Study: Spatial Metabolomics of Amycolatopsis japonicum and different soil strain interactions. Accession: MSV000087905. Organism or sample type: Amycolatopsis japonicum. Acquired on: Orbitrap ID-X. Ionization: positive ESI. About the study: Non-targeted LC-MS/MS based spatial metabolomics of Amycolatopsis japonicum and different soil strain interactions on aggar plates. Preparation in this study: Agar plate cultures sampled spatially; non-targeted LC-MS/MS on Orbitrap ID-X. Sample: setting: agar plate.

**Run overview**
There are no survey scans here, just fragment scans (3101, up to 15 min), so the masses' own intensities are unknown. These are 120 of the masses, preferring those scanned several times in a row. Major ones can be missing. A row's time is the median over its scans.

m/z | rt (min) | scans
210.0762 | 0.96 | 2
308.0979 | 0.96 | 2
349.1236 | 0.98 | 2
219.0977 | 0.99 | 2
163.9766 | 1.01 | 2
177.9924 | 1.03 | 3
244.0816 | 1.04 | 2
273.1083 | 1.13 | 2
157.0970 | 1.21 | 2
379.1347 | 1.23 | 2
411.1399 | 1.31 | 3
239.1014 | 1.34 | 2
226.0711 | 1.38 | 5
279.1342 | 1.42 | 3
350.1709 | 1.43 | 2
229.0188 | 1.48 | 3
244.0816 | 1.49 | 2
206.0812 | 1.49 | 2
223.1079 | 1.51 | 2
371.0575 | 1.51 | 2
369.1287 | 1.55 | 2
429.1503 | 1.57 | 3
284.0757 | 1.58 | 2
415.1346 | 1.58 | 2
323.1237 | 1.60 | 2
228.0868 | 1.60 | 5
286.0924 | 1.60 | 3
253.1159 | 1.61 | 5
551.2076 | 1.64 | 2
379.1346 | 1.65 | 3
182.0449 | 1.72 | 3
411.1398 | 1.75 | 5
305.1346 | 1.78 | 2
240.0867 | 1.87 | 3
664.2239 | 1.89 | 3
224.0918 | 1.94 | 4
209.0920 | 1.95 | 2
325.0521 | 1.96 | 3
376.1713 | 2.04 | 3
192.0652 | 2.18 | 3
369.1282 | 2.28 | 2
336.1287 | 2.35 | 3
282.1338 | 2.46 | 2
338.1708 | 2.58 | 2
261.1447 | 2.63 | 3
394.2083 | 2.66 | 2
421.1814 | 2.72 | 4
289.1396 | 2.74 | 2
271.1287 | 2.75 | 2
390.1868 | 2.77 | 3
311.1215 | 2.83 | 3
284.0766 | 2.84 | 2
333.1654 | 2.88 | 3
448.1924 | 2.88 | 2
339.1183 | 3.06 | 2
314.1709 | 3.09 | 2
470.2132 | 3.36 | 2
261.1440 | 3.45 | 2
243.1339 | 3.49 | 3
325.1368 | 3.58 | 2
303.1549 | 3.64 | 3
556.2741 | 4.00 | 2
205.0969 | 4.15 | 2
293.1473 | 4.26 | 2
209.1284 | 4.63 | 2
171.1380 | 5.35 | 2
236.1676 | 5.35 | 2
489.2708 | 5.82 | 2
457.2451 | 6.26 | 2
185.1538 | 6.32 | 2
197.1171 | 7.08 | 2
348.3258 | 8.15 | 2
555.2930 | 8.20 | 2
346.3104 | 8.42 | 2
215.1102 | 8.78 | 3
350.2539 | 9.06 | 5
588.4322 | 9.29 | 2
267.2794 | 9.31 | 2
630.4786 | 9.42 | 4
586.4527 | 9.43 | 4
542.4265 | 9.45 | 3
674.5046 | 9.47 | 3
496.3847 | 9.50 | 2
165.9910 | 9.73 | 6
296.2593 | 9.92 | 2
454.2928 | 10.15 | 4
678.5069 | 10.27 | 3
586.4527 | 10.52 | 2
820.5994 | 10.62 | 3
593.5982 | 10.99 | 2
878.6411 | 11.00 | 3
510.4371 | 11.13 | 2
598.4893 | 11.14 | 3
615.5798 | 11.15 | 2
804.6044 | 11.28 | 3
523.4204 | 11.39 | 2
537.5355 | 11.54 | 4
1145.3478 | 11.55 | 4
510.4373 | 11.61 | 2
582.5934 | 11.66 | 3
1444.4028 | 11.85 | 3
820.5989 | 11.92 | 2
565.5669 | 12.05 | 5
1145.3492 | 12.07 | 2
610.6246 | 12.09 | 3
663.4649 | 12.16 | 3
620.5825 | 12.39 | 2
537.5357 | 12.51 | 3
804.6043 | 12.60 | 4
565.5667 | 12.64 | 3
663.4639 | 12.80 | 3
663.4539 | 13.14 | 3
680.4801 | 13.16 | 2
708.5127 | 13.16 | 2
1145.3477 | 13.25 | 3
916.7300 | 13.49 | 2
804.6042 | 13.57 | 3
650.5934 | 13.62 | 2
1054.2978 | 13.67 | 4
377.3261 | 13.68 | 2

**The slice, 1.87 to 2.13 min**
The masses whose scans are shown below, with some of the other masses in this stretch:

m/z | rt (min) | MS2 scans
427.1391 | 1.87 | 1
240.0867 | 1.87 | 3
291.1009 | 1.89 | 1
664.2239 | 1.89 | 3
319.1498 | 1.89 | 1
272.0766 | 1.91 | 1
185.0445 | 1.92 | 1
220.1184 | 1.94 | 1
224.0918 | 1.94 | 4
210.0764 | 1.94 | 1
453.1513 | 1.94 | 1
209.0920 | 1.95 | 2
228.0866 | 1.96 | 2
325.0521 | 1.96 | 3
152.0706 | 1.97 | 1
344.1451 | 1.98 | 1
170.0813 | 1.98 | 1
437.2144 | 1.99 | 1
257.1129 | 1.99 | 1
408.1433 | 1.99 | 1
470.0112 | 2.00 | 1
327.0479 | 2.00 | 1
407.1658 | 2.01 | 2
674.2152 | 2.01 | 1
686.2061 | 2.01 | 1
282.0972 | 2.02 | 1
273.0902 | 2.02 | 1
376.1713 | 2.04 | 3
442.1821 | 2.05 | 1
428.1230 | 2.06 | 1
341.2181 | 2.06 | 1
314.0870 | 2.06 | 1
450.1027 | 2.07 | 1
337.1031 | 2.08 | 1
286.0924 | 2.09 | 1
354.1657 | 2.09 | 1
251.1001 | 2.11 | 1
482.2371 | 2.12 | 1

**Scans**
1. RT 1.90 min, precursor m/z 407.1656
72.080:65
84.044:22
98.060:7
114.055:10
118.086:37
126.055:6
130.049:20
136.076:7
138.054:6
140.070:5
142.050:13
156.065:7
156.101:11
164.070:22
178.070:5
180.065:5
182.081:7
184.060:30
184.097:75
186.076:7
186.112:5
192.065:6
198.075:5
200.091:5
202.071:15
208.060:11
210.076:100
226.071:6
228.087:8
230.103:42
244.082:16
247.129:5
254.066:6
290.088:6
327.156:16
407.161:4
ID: C16H27N2O10+; most likely C16H26N2O10 as [M+H]+. No structure assigned. (p = 0.86).
Assigned peaks:
- 407.161 C16H27N2O10+ (precursor)
- 290.088 C11H16NO8+
- 247.129 C10H19N2O5+
- 244.082 C10H14NO6+
- 230.103 C10H16NO5+
- 228.087 C10H14NO5+
- 226.071 C10H12NO5+
- 210.076 C10H12NO4+
- 208.060 C10H10NO4+
- 202.071 C8H12NO5+
- 200.091 C9H14NO4+
- 198.075 C9H12NO4+
- 192.065 C10H10NO3+
- 186.112 C9H16NO3+
- 186.076 C8H12NO4+
- 184.097 C9H14NO3+
- 184.060 C8H10NO4+
- 182.081 C9H12NO3+
- 180.065 C9H10NO3+
- 178.070 C6H12NO5+
- 164.070 C9H10NO2+
- 156.101 C8H14NO2+
- 156.065 C7H10NO3+
- 142.050 C6H8NO3+
- 140.070 C7H10NO2+
- 138.054 C7H8NO2+
- 136.076 C8H10NO+
- 130.049 C5H8NO3+
- 126.055 C6H8NO2+
- 118.086 C5H12NO2+
- 114.055 C5H8NO2+
- 98.060 C5H8NO+
- 84.044 C4H6NO+
- 72.080 C4H10N+

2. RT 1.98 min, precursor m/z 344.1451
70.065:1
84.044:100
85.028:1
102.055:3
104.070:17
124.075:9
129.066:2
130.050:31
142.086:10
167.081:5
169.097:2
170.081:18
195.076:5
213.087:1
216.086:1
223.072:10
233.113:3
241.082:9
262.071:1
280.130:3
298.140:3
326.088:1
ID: Composition C14H22N3O7+; not identified further. (p = 1.00).
Assigned peaks:
- 241.082 C10H13N2O5+
- 223.072 C10H11N2O4+
- 195.076 C9H11N2O3+
- 170.081 C8H12NO3+
- 167.081 C8H11N2O2+
- 142.086 C7H12NO2+
- 130.050 C5H8NO3+
- 124.075 C7H10NO+
- 104.070 C4H10NO2+
- 84.044 C4H6NO+

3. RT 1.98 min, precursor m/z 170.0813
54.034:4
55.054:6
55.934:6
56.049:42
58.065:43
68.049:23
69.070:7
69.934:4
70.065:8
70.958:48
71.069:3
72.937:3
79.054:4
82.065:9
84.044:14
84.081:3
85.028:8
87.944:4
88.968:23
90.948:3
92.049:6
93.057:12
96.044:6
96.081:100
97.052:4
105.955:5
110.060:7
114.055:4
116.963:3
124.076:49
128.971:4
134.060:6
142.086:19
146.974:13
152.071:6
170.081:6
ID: Composition C8H12NO3+; not identified further. (p = 0.99).
Assigned peaks:
- 170.081 C8H12NO3+ (precursor)
- 152.071 C8H10NO2+
- 142.086 C7H12NO2+
- 134.060 C8H8NO+
- 124.076 C7H10NO+
- 114.055 C5H8NO2+
- 110.060 C6H8NO+
- 96.081 C6H10N+
- 96.044 C5H6NO+
- 93.057 C6H7N+•
- 92.049 C6H6N+
- 85.028 C4H5O2+
- 84.044 C4H6NO+
- 82.065 C5H8N+
- 79.054 C6H7+
- 70.065 C4H8N+
- 69.070 C5H9+
- 68.049 C4H6N+
- 58.065 C3H8N+
- 56.049 C3H6N+
- 55.054 C4H7+

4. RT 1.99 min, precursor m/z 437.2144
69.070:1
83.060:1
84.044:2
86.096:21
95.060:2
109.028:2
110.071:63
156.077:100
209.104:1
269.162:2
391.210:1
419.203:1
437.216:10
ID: Composition C19H29N6O6+; not identified further. (p = 0.96).
Assigned peaks:
- 437.216 C19H29N6O6+ (precursor)
- 156.077 C6H10N3O2+
- 110.071 C5H8N3+
- 86.096 C5H12N+

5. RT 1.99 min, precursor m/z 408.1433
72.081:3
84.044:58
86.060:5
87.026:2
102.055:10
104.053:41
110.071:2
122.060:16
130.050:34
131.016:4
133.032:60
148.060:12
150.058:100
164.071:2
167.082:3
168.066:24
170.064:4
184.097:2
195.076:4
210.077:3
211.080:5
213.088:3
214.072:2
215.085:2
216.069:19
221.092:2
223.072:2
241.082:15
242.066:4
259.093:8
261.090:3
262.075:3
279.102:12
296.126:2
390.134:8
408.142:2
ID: C15H26N3O8S+; most likely C15H25N3O8S as [M+H]+. No structure assigned. (p = 1.00).
Ranked candidates for C15H25N3O8S [M+H]+:
- gamma-Glutamyl-gamma-glutamyl-methionine, CSCCC(NC(=O)CCC(NC(=O)CCC(N)C(=O)O)C(=O)O)C(=O)O, p=0.23
- CSCCC(NC(=O)CCC(N)C(=O)NC(CCC(=O)O)C(=O)O)C(=O)O (in silico), p=0.03
- other, p=0.74
Assigned peaks:
- 408.142 C15H26N3O8S+ (precursor)
- 390.134 C15H24N3O7S+
- 242.066 C10H12NO6+
- 241.082 C10H13N2O5+
- 216.069 C9H14NO3S+
- 170.064 C8H12NOS+
- 168.066 C8H10NO3+
- 150.058 C5H12NO2S+
- 148.060 C5H10NO4+
- 133.032 C5H9O2S+
- 130.050 C5H8NO3+
- 122.060 C7H8NO+
- 104.053 C4H10NS+
- 102.055 C4H8NO2+
- 86.060 C4H8NO+
- 84.044 C4H6NO+

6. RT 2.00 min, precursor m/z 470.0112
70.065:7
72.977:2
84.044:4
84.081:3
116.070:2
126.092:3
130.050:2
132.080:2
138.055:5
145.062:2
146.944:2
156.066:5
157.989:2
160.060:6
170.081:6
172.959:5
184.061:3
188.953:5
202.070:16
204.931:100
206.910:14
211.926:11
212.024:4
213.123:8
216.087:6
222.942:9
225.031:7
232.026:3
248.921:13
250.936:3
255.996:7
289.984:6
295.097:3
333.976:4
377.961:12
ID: Fragments with one fitting formula: 170.081 C8H12NO3+, 160.060 C6H10NO4+, 138.055 C7H8NO2+, 70.065 C4H8N+. No formula scored well. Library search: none.

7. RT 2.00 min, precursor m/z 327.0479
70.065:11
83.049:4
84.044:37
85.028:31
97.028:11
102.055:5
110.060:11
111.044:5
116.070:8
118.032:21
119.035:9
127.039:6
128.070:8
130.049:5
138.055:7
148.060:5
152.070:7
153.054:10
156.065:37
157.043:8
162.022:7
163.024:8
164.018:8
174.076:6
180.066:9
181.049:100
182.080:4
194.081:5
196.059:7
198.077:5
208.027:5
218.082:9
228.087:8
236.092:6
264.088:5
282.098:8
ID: Fragments with one fitting formula: 174.076 C7H12NO4+, 156.065 C7H10NO3+, 153.054 C8H9O3+, 148.060 C5H10NO4+, 138.055 C7H8NO2+, 130.049 C5H8NO3+, 128.070 C6H10NO2+, 127.039 C6H7O3+, 116.070 C5H10NO2+, 111.044 C6H7O2+, 110.060 C6H8NO+, 102.055 C4H8NO2+, 97.028 C5H5O2+, 85.028 C4H5O2+, 84.044 C4H6NO+, 70.065 C4H8N+. Commonly read as 84.044 (glutamate or glutamine fragment), though other structures fit. No formula scored well. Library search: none.

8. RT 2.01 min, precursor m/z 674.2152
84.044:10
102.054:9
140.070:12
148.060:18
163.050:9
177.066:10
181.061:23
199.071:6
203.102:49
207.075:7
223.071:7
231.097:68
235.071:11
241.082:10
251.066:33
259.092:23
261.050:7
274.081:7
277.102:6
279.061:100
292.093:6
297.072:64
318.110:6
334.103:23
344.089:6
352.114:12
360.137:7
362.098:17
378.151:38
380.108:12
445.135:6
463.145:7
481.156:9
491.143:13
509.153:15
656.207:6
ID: Fragments with one fitting formula: 140.070 C7H10NO2+, 102.054 C4H8NO2+, 84.044 C4H6NO+. No formula scored well. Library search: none.

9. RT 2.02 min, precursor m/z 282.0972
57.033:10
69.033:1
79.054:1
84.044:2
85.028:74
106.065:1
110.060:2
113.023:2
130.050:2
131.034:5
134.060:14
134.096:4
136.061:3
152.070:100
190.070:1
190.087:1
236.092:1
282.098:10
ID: Composition C13H16NO6+; not identified further. (p = 0.94).
Assigned peaks:
- 282.098 C13H16NO6+ (precursor)
- 152.070 C8H10NO2+
- 134.096 C9H12N+
- 134.060 C8H8NO+
- 131.034 C5H7O4+
- 85.028 C4H5O2+
- 57.033 C3H5O+

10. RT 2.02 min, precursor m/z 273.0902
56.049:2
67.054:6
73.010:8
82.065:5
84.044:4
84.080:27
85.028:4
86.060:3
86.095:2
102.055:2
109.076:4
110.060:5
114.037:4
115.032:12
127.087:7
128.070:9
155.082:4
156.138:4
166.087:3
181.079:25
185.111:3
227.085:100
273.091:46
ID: Composition C11H17N2O4S+; not identified further. (p = 0.94).
Assigned peaks:
- 273.091 C11H17N2O4S+ (precursor)
- 227.085 C10H15N2O2S+
- 181.079 C9H13N2S+
- 128.070 C6H10NO2+
- 127.087 C6H11N2O+
- 115.032 C4H7N2S+
- 110.060 C6H8NO+
- 84.080 C5H10N+
- 84.044 C4H6NO+
- 82.065 C5H8N+
- 73.010 C3H5S+
- 67.054 C5H7+

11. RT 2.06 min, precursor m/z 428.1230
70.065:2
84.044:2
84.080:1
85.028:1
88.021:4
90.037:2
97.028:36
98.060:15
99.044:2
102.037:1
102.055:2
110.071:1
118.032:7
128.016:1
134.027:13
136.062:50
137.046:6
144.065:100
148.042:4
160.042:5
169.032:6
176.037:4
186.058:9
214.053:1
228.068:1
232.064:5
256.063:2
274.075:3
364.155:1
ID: C16H22N5O7S+; most likely C16H21N5O7S as [M+H]+. No structure assigned. (p = 0.95).
Ranked candidates for C16H21N5O7S [M+H]+:
- CC(=O)NC(CCSCC1OC(n2cnc3c(O)ncnc32)C(O)C1O)C(=O)O (in silico), p=0.22
- other, p=0.78
Assigned peaks:
- 186.058 C8H12NO2S+
- 169.032 C8H9O2S+
- 160.042 C6H10NO2S+
- 148.042 C5H10NO2S+
- 144.065 C6H10NO3+
- 137.046 C5H5N4O+
- 136.062 C5H6N5+
- 134.027 C4H8NO2S+
- 118.032 C4H8NOS+
- 98.060 C5H8NO+
- 97.028 C5H5O2+

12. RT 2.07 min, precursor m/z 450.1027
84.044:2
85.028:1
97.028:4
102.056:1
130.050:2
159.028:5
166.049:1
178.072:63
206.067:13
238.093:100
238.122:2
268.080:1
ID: Composition C14H21N5O10P+; not identified further. (p = 0.94). Likely class: Purine nucleotides.
Assigned peaks:
- 238.093 C9H12N5O3+
- 206.067 C8H8N5O2+
- 178.072 C7H8N5O+
- 159.028 C6H7O5+
- 97.028 C5H5O2+

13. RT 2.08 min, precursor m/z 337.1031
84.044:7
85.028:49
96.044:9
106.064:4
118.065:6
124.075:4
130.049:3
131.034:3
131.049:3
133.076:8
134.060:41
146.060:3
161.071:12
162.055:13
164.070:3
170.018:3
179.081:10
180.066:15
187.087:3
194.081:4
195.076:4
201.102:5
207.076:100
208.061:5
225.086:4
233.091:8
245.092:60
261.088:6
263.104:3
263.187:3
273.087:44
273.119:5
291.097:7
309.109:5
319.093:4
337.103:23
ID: Composition C15H17N2O7+; not identified further. (p = 0.99).
Assigned peaks:
- 337.103 C15H17N2O7+ (precursor)
- 319.093 C15H15N2O6+
- 309.109 C14H17N2O6+
- 291.097 C14H15N2O5+
- 273.087 C14H13N2O4+
- 245.092 C13H13N2O3+
- 233.091 C12H13N2O3+
- 225.086 C10H13N2O4+
- 208.061 C10H10NO4+
- 207.076 C10H11N2O3+
- 201.102 C12H13N2O+
- 195.076 C9H11N2O3+
- 180.066 C9H10NO3+
- 179.081 C9H11N2O2+
- 162.055 C9H8NO2+
- 161.071 C9H9N2O+
- 134.060 C8H8NO+
- 133.076 C8H9N2+
- 124.075 C7H10NO+
- 118.065 C8H8N+
- 96.044 C5H6NO+
- 85.028 C4H5O2+
- 84.044 C4H6NO+

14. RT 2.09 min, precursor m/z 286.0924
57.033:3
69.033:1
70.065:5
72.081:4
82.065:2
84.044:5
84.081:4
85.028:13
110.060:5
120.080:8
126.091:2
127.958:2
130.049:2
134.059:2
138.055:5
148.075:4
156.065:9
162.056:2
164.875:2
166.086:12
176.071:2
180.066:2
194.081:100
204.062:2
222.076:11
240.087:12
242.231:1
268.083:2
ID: C12H16NO7+; most likely C12H15NO7 as [M+H]+. No structure assigned. (p = 0.86).
Assigned peaks:
- 240.087 C11H14NO5+
- 222.076 C11H12NO4+
- 194.081 C10H12NO3+
- 166.086 C9H12NO2+
- 156.065 C7H10NO3+
- 148.075 C9H10NO+
- 138.055 C7H8NO2+
- 120.080 C8H10N+
- 110.060 C6H8NO+
- 85.028 C4H5O2+
- 84.044 C4H6NO+
- 70.065 C4H8N+

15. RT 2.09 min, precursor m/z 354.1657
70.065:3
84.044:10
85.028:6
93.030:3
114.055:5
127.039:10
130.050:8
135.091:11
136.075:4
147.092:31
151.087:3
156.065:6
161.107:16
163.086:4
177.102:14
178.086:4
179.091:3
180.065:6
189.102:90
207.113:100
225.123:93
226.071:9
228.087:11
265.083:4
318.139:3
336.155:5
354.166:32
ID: Best ion formula, uncertain: C16H24N3O6+. Another ion of the same compound would help confirm this. (p = 0.81).
Assigned peaks:
- 354.166 C16H24N3O6+ (precursor)
- 336.155 C16H22N3O5+
- 228.087 C10H14NO5+
- 226.071 C10H12NO5+
- 225.123 C11H17N2O3+
- 207.113 C11H15N2O2+
- 189.102 C11H13N2O+
- 180.065 C9H10NO3+
- 177.102 C10H13N2O+
- 163.086 C9H11N2O+
- 161.107 C10H13N2+
- 156.065 C7H10NO3+
- 147.092 C9H11N2+
- 136.075 C8H10NO+
- 135.091 C8H11N2+
- 130.050 C5H8NO3+
- 127.039 C6H7O3+
- 114.055 C5H8NO2+
- 85.028 C4H5O2+
- 84.044 C4H6NO+

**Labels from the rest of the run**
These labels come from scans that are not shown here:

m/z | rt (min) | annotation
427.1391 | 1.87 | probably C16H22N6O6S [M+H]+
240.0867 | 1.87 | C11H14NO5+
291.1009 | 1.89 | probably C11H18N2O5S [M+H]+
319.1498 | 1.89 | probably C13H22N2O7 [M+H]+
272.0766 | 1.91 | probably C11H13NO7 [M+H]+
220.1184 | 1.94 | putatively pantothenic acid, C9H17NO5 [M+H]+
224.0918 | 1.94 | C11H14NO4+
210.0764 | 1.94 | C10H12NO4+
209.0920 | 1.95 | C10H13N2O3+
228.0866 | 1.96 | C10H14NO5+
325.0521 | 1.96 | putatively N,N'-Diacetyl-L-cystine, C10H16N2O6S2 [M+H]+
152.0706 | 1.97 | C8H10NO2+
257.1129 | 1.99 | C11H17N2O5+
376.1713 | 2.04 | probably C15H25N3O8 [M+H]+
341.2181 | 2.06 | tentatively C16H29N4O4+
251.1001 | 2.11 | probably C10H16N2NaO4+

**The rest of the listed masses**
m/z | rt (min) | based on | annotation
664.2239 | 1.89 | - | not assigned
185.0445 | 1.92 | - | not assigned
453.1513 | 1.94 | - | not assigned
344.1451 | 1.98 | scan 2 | C14H22N3O7+
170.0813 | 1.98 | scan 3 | C8H12NO3+
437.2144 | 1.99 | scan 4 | C19H29N6O6+
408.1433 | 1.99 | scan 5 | probably C15H25N3O8S [M+H]+
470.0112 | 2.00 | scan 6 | not assigned
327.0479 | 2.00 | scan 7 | not assigned
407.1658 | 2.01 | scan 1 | probably C16H26N2O10 [M+H]+
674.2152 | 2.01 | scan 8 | not assigned
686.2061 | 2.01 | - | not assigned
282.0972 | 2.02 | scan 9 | C13H16NO6+
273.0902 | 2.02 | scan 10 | C11H17N2O4S+
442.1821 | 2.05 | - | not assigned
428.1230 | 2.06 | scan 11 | probably C16H21N5O7S [M+H]+
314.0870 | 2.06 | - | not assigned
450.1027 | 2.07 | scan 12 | C14H21N5O10P+
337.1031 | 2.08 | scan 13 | C15H17N2O7+
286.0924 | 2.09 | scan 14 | probably C12H15NO7 [M+H]+
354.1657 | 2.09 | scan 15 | tentatively C16H24N3O6+
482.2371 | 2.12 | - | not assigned